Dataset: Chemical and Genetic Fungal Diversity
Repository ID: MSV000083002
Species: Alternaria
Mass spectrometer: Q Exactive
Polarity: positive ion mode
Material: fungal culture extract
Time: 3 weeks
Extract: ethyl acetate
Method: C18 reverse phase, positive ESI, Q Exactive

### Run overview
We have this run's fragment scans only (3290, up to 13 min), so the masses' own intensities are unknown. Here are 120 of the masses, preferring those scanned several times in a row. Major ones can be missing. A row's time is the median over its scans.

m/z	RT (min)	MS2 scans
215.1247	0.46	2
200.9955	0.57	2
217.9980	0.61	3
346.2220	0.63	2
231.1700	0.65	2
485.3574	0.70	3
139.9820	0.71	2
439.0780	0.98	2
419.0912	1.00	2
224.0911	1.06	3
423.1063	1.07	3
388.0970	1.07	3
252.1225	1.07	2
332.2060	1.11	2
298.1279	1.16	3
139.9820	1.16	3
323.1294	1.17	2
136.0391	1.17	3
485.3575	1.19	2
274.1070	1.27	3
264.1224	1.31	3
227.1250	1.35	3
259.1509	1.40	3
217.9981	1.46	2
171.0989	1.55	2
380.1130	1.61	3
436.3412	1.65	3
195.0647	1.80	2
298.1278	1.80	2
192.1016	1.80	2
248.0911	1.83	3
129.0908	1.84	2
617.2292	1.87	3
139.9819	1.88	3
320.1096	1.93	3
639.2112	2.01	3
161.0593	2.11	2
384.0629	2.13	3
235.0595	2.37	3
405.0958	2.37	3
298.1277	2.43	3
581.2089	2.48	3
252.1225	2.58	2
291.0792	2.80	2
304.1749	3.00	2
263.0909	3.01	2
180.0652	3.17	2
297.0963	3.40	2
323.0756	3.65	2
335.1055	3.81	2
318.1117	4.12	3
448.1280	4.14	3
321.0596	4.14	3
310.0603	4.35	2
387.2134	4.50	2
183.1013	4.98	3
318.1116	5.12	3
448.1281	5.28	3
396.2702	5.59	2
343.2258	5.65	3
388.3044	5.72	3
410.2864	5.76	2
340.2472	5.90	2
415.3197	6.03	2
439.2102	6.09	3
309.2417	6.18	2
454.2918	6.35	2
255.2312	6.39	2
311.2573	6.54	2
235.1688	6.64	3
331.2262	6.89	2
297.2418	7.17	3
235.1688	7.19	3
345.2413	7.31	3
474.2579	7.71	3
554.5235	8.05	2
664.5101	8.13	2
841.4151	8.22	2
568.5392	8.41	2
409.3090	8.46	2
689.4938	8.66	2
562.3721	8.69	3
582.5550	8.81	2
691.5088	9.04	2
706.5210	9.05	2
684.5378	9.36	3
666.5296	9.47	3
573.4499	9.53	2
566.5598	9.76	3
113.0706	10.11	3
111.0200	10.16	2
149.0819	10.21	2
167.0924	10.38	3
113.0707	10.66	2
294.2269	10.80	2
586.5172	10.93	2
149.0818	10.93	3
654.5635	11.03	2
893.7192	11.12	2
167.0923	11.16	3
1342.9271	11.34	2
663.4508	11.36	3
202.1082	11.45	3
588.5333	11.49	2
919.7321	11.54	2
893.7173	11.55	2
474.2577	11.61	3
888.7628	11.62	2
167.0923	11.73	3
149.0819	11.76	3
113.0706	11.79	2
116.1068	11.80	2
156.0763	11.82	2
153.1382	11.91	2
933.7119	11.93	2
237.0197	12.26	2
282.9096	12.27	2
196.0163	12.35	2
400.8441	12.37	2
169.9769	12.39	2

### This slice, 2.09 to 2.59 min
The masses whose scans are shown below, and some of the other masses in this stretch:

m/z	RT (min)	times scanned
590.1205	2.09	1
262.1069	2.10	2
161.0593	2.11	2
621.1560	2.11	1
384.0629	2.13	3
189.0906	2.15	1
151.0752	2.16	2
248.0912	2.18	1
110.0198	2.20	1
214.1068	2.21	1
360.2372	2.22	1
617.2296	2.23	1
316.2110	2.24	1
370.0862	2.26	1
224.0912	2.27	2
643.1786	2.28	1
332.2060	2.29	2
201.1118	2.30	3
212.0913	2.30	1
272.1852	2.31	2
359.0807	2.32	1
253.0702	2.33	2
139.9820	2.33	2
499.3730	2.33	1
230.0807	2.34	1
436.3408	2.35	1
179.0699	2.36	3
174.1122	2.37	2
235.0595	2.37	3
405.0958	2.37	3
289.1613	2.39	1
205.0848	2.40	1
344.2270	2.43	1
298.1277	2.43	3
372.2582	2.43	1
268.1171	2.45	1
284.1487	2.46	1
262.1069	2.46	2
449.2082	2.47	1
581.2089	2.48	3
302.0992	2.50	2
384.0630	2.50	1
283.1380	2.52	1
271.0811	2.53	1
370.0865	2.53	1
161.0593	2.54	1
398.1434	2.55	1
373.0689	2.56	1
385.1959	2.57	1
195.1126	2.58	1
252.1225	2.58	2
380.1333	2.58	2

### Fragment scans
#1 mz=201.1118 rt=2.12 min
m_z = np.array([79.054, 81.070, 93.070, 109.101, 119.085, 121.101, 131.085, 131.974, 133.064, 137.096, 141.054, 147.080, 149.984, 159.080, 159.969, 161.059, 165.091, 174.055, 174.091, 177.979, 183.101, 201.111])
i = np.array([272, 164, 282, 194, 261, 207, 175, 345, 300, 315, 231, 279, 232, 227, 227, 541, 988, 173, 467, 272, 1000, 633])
Ion formula C10H17O4+; adduct and structure open.
Fragment ions: 79.054: C6H7+ (C4H10O4 lost); 81.070: C6H9+ (C4H8O4 lost); 93.070: C7H9+ (C3H8O4 lost); 109.101: C8H13+ (C2H4O4 lost); 119.085: C9H11+; 133.064: C9H9O+; 137.096: C9H13O+ (CH2O2 + H2O lost); 141.054: C7H9O3+ (C3H8O lost); 147.080: C10H11O+ (3 H2O lost); 165.091: C10H13O2+ (2 H2O lost); 183.101: C10H15O3+ (H2O lost); 201.111: C10H17O4+ precursor

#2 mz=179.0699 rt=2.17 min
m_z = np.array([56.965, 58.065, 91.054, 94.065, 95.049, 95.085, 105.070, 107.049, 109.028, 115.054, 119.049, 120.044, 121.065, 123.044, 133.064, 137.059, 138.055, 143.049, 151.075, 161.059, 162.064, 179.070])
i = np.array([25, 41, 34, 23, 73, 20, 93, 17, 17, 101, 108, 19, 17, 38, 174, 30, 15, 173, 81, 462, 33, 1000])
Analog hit: Asperochrin F | CC1OC(=O)c2c(ccc(O)c2O)C1O | [M+H]+ | delta -31.9898 | -O2. That gives C10H10O3 ([M+H]+). The scaffold is a hypothesis.
Fragment ions: 91.054: C7H7+ (C3H4O3 lost); 105.070: C8H9+ (C2H2O3 lost); 115.054: C9H7+ (CH2O2 + H2O lost); 119.049: C8H7O+ (C2H4O2 lost); 133.064: C9H9O+ (CH2O2 lost); 137.059: C8H9O2+ (C2H2O lost); 143.049: C10H7O+ (2 H2O lost); 161.059: C10H9O2+ (H2O lost); 179.070: C10H11O3+ precursor

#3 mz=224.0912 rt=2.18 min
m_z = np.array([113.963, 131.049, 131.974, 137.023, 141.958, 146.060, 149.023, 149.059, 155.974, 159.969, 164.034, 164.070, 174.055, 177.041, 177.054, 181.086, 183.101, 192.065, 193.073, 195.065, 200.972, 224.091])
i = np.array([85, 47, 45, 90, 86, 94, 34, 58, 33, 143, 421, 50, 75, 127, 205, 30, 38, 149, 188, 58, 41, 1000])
Ion formula C11H14NO4+; adduct and structure open.
Fragment ions: 131.049: C9H7O+ (C2H7NO3 lost); 137.023: C7H5O3+ (C4H9NO lost); 146.060: C9H8NO+ (C2H6O3 lost); 149.023: C8H5O3+ (C3H9NO lost); 149.059: C9H9O2+ (C2H5NO2 lost); 164.034: C8H6NO3+ (C3H8O lost); 164.070: C9H10NO2+ (C2H4O2 lost); 174.055: C10H8NO2+; 177.041: C9H7NO3+•; 177.054: C10H9O3+ (CH5NO lost); 181.086: C10H13O3+ (HNCO lost); 192.065: C10H10NO3+ (CH4O lost); 193.073: C10H11NO3+•; 195.065: C10H11O4+ (CH3N lost); 224.091: C11H14NO4+ precursor

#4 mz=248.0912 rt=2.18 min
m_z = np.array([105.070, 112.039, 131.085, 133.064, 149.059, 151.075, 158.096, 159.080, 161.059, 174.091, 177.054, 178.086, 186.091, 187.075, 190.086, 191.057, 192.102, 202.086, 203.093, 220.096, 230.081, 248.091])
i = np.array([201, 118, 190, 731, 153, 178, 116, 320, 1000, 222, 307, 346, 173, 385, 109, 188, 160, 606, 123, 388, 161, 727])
Ion formula C13H14NO4+; adduct and structure open.
Fragment ions: 105.070: C8H9+ (C5H5NO4 lost); 112.039: C5H6NO2+ (C8H8O2 lost); 131.085: C10H11+ (C3H3NO4 lost); 133.064: C9H9O+ (C4H5NO3 lost); 149.059: C9H9O2+ (C4H5NO2 lost); 151.075: C9H11O2+ (C4H3NO2 lost); 158.096: C11H12N+ (C2H2O4 lost); 159.080: C11H11O+ (C2H3NO3 lost); 161.059: C10H9O2+ (C3H5NO2 lost); 174.091: C11H12NO+ (C2H2O3 lost); 177.054: C10H9O3+ (C3H5NO lost); 178.086: C10H12NO2+ (C3H2O2 lost); 186.091: C12H12NO+ (CH2O3 lost); 187.075: C12H11O2+ (CH3NO2 lost); 190.086: C11H12NO2+ (C2H2O2 lost); 191.057: C10H9NO3+•; 192.102: C11H14NO2+ (C2O2 lost); 202.086: C12H12NO2+ (CH2O2 lost); 220.096: C12H14NO3+ (CO lost); 230.081: C13H12NO3+ (H2O lost); 248.091: C13H14NO4+ precursor

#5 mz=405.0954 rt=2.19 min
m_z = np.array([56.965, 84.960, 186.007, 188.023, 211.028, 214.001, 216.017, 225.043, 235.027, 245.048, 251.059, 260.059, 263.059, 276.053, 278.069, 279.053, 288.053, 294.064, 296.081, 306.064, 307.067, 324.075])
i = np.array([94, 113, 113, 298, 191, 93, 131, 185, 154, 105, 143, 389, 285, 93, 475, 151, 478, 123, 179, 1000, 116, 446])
Likely metal adduct ion.

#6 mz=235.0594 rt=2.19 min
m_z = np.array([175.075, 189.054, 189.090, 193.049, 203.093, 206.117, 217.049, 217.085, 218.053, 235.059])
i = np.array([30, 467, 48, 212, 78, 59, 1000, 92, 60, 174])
Likely formula C12H10O5 ([M+H]+, ion C12H11O5+).
Fragment ions: 189.054: C11H9O3+ (CH2O2 lost); 193.049: C10H9O4+ (C2H2O lost); 217.049: C12H9O4+ (H2O lost); 235.059: C12H11O5+ precursor
Ranked candidates for C12H10O5 [M+H]+: Cc1cc(=O)c2c(CC(=O)O)cc(O)cc2o1 0.12; Anhydrobrazilic Acid, COc1ccc2c(=O)c(CC(=O)O)coc2c1 0.08; 6-acetyl-5,7-dihydroxy-2-methylchromen-4-one, CC(=O)c1c(O)cc2oc(C)cc(=O)c2c1O 0.04; other 0.76

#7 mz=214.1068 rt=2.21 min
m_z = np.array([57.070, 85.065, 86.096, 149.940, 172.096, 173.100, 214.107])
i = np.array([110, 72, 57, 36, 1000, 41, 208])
Likely formula C10H15NO4 ([M+H]+, ion C10H16NO4+).
Fragment ions: 57.070: C4H9+ (C6H7NO4 lost); 85.065: C5H9O+ (C5H7NO3 lost); 86.096: C5H12N+ (C5H4O4 lost); 172.096: C8H14NO3+ (C2H2O lost); 214.107: C10H16NO4+ precursor

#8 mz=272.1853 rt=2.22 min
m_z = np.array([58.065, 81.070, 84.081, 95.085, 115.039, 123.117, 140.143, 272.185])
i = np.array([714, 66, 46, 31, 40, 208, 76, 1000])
Likely formula C14H25NO4 ([M+H]+, ion C14H26NO4+). Likely class: Fatty Acyls.
Fragment ions: 58.065: C3H8N+; 81.070: C6H9+ (C8H17NO4 lost); 84.081: C5H10N+ (C9H16O4 lost); 95.085: C7H11+ (C7H15NO4 lost); 115.039: C5H7O3+ (C9H19NO lost); 123.117: C9H15+ (C5H11NO4 lost); 140.143: C9H18N+ (C5H8O4 lost); 272.185: C14H26NO4+ precursor
Ranked candidates for C14H25NO4 [M+H]+: COC(=O)CCC(=O)OC1CC(C)(C)NC(C)(C)C1 0.25; CC1(C)CC(OC(=O)CCCC(=O)O)CC(C)(C)N1 0.23; CC(CC(=O)OC1CC(C)(C)NC(C)(C)C1)C(=O)O 0.04; other 0.48

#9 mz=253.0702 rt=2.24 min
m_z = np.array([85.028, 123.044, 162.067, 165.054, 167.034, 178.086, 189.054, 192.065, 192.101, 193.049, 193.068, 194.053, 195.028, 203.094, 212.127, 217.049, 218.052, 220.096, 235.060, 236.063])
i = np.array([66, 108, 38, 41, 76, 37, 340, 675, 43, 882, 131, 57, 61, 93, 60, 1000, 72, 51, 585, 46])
Likely formula C12H12O6 ([M+H]+, ion C12H13O6+).
Fragment ions: 85.028: C4H5O2+ (C8H8O4 lost); 123.044: C7H7O2+ (C5H6O4 lost); 165.054: C9H9O3+ (C3H4O3 lost); 167.034: C8H7O4+ (C4H6O2 lost); 189.054: C11H9O3+ (CH2O2 + H2O lost); 193.049: C10H9O4+ (C2H4O2 lost); 195.028: C9H7O5+ (C3H6O lost); 217.049: C12H9O4+ (2 H2O lost); 235.060: C12H11O5+ (H2O lost)

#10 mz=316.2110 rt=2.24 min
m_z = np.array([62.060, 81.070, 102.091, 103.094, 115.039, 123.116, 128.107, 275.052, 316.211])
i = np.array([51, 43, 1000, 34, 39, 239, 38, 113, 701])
Likely formula C16H29NO5 ([M+H]+, ion C16H30NO5+). Likely class: Fatty Acyls.
Fragment ions: 62.060: C2H8NO+; 81.070: C6H9+; 102.091: C5H12NO+; 123.116: C9H15+ (C7H15NO5 lost); 316.211: C16H30NO5+ precursor
Ranked candidates for C16H29NO5 [M+H]+: COC(=O)CCC(=O)OCCN1C(C)(C)CC(O)CC1(C)C 0.11; CC1(C)CC(OC(=O)CCCC(=O)O)CC(C)(C)N1CCO (in silico) 0.03; COC(=O)CCC(=O)OC1CC(C)(C)N(CCO)C(C)(C)C1 (in silico) 0.03; other 0.83

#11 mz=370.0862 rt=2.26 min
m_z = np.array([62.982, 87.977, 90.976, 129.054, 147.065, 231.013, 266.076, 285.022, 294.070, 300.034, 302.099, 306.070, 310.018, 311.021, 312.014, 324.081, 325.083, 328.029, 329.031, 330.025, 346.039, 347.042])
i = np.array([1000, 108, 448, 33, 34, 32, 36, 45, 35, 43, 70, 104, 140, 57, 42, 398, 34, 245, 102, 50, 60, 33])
Losses from the precursor: CH2O2 to 324.081, CH2O2 + H2O to 306.070. No confident formula. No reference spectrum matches.

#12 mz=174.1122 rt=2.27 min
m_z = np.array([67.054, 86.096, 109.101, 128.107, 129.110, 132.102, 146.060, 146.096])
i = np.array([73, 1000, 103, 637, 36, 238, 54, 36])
Level 2: N-acetyl-l-leucine | C8H15NO3 | [M+H]+ | CC(=O)NC(CC(C)C)C(=O)O The spectrum does not separate it from N-Acetyl-D-allo-isoleucine (CCC(C)C(N=C(C)O)C(=O)O). Compound class: Organic acids and derivatives > Carboxylic acids and derivatives.
Fragment ions: 86.096: C5H12N+ (C3H4O3 lost); 128.107: C7H14NO+ (CH2O2 lost); 132.102: C6H14NO2+ (C2H2O lost)

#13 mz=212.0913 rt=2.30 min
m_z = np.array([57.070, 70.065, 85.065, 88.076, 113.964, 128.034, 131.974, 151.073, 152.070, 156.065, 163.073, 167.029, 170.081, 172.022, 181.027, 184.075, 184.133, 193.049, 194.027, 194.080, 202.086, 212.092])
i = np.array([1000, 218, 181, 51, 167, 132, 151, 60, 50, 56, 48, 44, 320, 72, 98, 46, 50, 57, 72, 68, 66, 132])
Ion formula C10H14NO4+; adduct and structure open.
Fragment ions: 57.070: C4H9+ (C6H5NO4 lost); 70.065: C4H8N+ (C6H6O4 lost); 85.065: C5H9O+ (C5H5NO3 lost); 88.076: C4H10NO+ (C6H4O3 lost); 128.034: C5H6NO3+ (C5H8O lost); 152.070: C8H10NO2+ (C2H4O2 lost); 156.065: C7H10NO3+ (C3H4O lost); 170.081: C8H12NO3+ (C2H2O lost); 194.080: C10H12NO3+ (H2O lost); 212.092: C10H14NO4+ precursor

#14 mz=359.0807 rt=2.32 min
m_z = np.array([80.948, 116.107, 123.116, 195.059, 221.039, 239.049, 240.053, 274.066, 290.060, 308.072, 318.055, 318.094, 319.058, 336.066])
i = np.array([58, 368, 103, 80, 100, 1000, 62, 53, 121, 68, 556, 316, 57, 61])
Fragments with one fitting formula: 123.116 C9H15+, 116.107 C6H14NO+. No confident formula. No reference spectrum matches.

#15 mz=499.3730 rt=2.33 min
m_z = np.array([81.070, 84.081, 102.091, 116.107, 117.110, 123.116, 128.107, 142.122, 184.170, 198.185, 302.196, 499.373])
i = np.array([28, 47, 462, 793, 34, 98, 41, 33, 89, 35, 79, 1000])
Likely formula C27H50N2O6 ([M+H]+, ion C27H51N2O6+).
Fragment ions: 84.081: C5H10N+; 102.091: C5H12NO+; 116.107: C6H14NO+; 123.116: C9H15+; 128.107: C7H14NO+; 142.122: C8H16NO+; 184.170: C11H22NO+; 198.185: C12H24NO+; 302.196: C15H28NO5+ (C12H23NO lost); 499.373: C27H51N2O6+ precursor

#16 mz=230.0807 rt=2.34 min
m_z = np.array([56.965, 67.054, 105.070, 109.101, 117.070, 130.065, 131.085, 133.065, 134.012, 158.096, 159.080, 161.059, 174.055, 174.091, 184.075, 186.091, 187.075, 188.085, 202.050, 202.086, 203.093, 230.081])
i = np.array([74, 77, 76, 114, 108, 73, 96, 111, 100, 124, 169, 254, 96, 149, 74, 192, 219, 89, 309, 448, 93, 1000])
Ion formula C13H12NO3+; adduct and structure open. Possibly formed in the source.
Fragment ions: 67.054: C5H7+ (C8H5NO3 lost); 105.070: C8H9+ (C5H3NO3 lost); 117.070: C9H9+ (C4H3NO3 lost); 130.065: C9H8N+ (C4H4O3 lost); 131.085: C10H11+ (C3HNO3 lost); 133.065: C9H9O+ (C4H3NO2 lost); 158.096: C11H12N+ (C2O3 lost); 159.080: C11H11O+ (C2HNO2 lost); 161.059: C10H9O2+ (C3H3NO lost); 174.055: C10H8NO2+ (C3H4O lost); 174.091: C11H12NO+ (C2O2 lost); 184.075: C12H10NO+ (CH2O2 lost); 186.091: C12H12NO+ (CO2 lost); 187.075: C12H11O2+ (HNCO lost); 202.050: C11H8NO3+ (C2H4 lost); 202.086: C12H12NO2+ (CO lost); 230.081: C13H12NO3+ precursor

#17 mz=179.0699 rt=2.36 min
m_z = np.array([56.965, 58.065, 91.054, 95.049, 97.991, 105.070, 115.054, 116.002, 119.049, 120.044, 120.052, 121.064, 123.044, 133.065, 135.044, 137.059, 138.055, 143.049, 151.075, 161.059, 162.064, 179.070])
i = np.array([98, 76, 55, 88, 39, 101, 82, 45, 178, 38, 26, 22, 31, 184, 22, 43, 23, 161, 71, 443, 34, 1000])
Ion formula C10H11O3+; adduct and structure open.
Fragment ions: 91.054: C7H7+ (C3H4O3 lost); 95.049: C6H7O+ (C4H4O2 lost); 105.070: C8H9+ (C2H2O3 lost); 115.054: C9H7+ (CH2O2 + H2O lost); 119.049: C8H7O+ (C2H4O2 lost); 121.064: C8H9O+ (C2H2O2 lost); 123.044: C7H7O2+ (C3H4O lost); 133.065: C9H9O+ (CH2O2 lost); 135.044: C8H7O2+ (C2H4O lost); 137.059: C8H9O2+ (C2H2O lost); 143.049: C10H7O+ (2 H2O lost); 151.075: C9H11O2+ (CO lost); 161.059: C10H9O2+ (H2O lost); 179.070: C10H11O3+ precursor

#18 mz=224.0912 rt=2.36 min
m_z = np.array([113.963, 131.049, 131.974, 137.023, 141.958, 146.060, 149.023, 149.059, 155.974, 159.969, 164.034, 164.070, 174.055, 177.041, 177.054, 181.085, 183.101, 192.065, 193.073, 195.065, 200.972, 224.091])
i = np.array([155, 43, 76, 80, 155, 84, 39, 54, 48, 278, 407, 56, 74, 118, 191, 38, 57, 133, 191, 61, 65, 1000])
Ion formula C11H14NO4+; adduct and structure open.
Fragment ions: 131.049: C9H7O+ (C2H7NO3 lost); 137.023: C7H5O3+ (C4H9NO lost); 146.060: C9H8NO+ (C2H6O3 lost); 149.023: C8H5O3+ (C3H9NO lost); 149.059: C9H9O2+ (C2H5NO2 lost); 164.034: C8H6NO3+ (C3H8O lost); 164.070: C9H10NO2+ (C2H4O2 lost); 174.055: C10H8NO2+; 177.041: C9H7NO3+•; 177.054: C10H9O3+ (CH5NO lost); 181.085: C10H13O3+ (HNCO lost); 192.065: C10H10NO3+ (CH4O lost); 193.073: C10H11NO3+•; 195.065: C10H11O4+ (CH3N lost); 224.091: C11H14NO4+ precursor

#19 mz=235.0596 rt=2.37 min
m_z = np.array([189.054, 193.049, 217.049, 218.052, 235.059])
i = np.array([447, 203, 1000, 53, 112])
Appears at about the same time as scan 9, and the two masses fit one molecule, C12H12O6, as [M+H]+ there and [M+H-H2O]+ here. So this ion is probably C12H11O5+.
Fragment ions: 189.054: C11H9O3+ (CH2O2 lost); 193.049: C10H9O4+ (C2H2O lost); 217.049: C12H9O4+ (H2O lost); 235.059: C12H11O5+ precursor
Ranked candidates for C12H10O5 [M+H]+: Cc1cc(=O)c2c(CC(=O)O)cc(O)cc2o1 0.12; Anhydrobrazilic Acid, COc1ccc2c(=O)c(CC(=O)O)coc2c1 0.08; 6-acetyl-5,7-dihydroxy-2-methylchromen-4-one, CC(=O)c1c(O)cc2oc(C)cc(=O)c2c1O 0.04; other 0.76

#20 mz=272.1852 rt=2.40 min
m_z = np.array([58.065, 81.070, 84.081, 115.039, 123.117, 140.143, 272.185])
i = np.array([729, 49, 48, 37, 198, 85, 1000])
Ion formula C14H26NO4+; adduct and structure open. Likely class: Fatty Acyls.
Fragment ions: 58.065: C3H8N+; 81.070: C6H9+ (C8H17NO4 lost); 84.081: C5H10N+ (C9H16O4 lost); 115.039: C5H7O3+ (C9H19NO lost); 123.117: C9H15+ (C5H11NO4 lost); 140.143: C9H18N+ (C5H8O4 lost); 272.185: C14H26NO4+ precursor

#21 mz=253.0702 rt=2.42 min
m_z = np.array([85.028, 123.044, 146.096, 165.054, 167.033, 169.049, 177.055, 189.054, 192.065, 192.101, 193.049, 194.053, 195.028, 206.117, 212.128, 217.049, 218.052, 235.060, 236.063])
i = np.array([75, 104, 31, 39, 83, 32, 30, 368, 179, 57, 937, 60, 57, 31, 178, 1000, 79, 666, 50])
Likely formula C12H12O6 ([M+H]+, ion C12H13O6+).
Fragment ions: 85.028: C4H5O2+ (C8H8O4 lost); 123.044: C7H7O2+ (C5H6O4 lost); 167.033: C8H7O4+ (C4H6O2 lost); 189.054: C11H9O3+ (CH2O2 + H2O lost); 193.049: C10H9O4+ (C2H4O2 lost); 195.028: C9H7O5+ (C3H6O lost); 217.049: C12H9O4+ (2 H2O lost); 235.060: C12H11O5+ (H2O lost)

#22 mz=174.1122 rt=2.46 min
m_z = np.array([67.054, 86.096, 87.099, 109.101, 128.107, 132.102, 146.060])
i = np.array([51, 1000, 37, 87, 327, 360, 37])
Level 2: N-acetyl-l-leucine | C8H15NO3 | [M+H]+ | CC(=O)NC(CC(C)C)C(=O)O Regioisomers cannot be ruled out by MS2. Class: Carboxylic acids and derivatives.
Fragment ions: 86.096: C5H12N+ (C3H4O3 lost); 128.107: C7H14NO+ (CH2O2 lost); 132.102: C6H14NO2+ (C2H2O lost)

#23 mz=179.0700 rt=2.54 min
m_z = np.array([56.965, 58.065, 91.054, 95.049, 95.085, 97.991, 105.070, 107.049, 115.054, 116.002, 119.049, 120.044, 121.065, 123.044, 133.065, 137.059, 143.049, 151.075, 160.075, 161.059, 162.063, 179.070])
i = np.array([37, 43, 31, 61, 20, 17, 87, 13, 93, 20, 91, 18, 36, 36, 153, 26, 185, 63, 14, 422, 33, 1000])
Likely formula C10H10O3 ([M+H]+, ion C10H11O3+).
Fragment ions: 91.054: C7H7+ (C3H4O3 lost); 95.049: C6H7O+ (C4H4O2 lost); 95.085: C7H11+ (C3O3 lost); 105.070: C8H9+ (C2H2O3 lost); 115.054: C9H7+ (CH2O2 + H2O lost); 119.049: C8H7O+ (C2H4O2 lost); 121.065: C8H9O+ (C2H2O2 lost); 123.044: C7H7O2+ (C3H4O lost); 133.065: C9H9O+ (CH2O2 lost); 137.059: C8H9O2+ (C2H2O lost); 143.049: C10H7O+ (2 H2O lost); 151.075: C9H11O2+ (CO lost); 161.059: C10H9O2+ (H2O lost); 179.070: C10H11O3+ precursor

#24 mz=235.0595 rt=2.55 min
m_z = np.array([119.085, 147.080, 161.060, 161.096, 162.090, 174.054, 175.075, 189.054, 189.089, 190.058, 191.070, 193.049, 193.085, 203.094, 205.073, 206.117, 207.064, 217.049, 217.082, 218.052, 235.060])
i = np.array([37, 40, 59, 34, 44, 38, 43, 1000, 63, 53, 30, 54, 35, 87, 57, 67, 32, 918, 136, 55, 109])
This mass peaks at the same time as that of scan 9, and the two masses fit one molecule, C12H12O6, as [M+H]+ there and [M+H-H2O]+ here. The ion is then C12H11O5+.
Fragment ions: 147.080: C10H11O+ (C2O4 lost); 161.060: C10H9O2+ (C2H2O3 lost); 189.054: C11H9O3+ (CH2O2 lost); 193.049: C10H9O4+ (C2H2O lost); 217.049: C12H9O4+ (H2O lost); 235.060: C12H11O5+ precursor
Ranked candidates for C12H10O5 [M+H]+: Cc1cc(=O)c2c(CC(=O)O)cc(O)cc2o1 0.12; Anhydrobrazilic Acid, COc1ccc2c(=O)c(CC(=O)O)coc2c1 0.08; 6-acetyl-5,7-dihydroxy-2-methylchromen-4-one, CC(=O)c1c(O)cc2oc(C)cc(=O)c2c1O 0.04; other 0.76

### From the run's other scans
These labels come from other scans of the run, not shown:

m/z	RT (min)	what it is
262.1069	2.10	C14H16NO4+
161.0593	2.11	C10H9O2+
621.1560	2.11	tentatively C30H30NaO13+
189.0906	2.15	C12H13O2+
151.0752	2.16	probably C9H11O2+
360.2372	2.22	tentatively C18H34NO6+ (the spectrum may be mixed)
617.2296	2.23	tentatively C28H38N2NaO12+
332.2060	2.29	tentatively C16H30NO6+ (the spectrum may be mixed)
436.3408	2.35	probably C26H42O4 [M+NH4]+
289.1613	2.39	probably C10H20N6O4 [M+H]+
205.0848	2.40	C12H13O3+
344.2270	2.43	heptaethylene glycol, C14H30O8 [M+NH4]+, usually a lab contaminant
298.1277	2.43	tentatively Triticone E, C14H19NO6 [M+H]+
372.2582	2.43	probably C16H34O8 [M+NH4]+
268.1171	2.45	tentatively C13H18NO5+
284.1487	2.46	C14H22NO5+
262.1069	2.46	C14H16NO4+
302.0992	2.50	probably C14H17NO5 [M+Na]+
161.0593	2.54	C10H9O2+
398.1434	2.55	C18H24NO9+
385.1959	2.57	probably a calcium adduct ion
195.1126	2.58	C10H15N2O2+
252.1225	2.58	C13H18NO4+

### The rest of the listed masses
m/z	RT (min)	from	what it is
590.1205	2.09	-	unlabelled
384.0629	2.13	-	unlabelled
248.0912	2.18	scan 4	C13H14NO4+
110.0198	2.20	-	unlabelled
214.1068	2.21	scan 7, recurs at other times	probably C10H15NO4 [M+H]+ (perhaps background, or a peak's tail)
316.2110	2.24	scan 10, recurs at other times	probably C16H29NO5 [M+H]+ (perhaps background, or a peak's tail)
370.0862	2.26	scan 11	unlabelled
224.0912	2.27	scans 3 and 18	C11H14NO4+
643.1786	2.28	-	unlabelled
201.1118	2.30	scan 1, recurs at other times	C10H17O4+ (perhaps background, or a peak's tail)
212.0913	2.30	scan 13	C10H14NO4+
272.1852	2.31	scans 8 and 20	probably C14H25NO4 [M+H]+
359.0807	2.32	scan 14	unlabelled
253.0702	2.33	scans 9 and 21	probably C12H12O6 [M+H]+
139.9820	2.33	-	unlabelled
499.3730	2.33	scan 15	probably C27H50N2O6 [M+H]+
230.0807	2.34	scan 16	C13H12NO3+
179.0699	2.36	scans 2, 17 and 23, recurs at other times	probably C10H10O3 [M+H]+ (perhaps background, or a peak's tail)
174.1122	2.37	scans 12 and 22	putatively N-acetyl-l-leucine or an isomer, C8H15NO3 [M+H]+
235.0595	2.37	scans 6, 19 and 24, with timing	probably [M+H-H2O]+ of the molecule that gives 253.0702 (C12H12O6)
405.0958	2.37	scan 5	probably a metal adduct ion
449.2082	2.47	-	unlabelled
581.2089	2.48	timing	probably [2M+Na]+ of the molecule that gives 302.0992 (C14H17NO5)
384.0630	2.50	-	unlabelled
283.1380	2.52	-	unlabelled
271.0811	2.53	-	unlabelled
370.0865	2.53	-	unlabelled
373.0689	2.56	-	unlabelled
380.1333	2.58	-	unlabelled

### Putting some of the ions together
- At 2.33 min, 2 masses probably come from one molecule, C12H12O6: 253.0702 [M+H]+ and 235.0595 [M+H-H2O]+.
- At 2.50 min, 2 masses probably come from one molecule, C14H17NO5: 302.0992 [M+Na]+ and 581.2089 [2M+Na]+.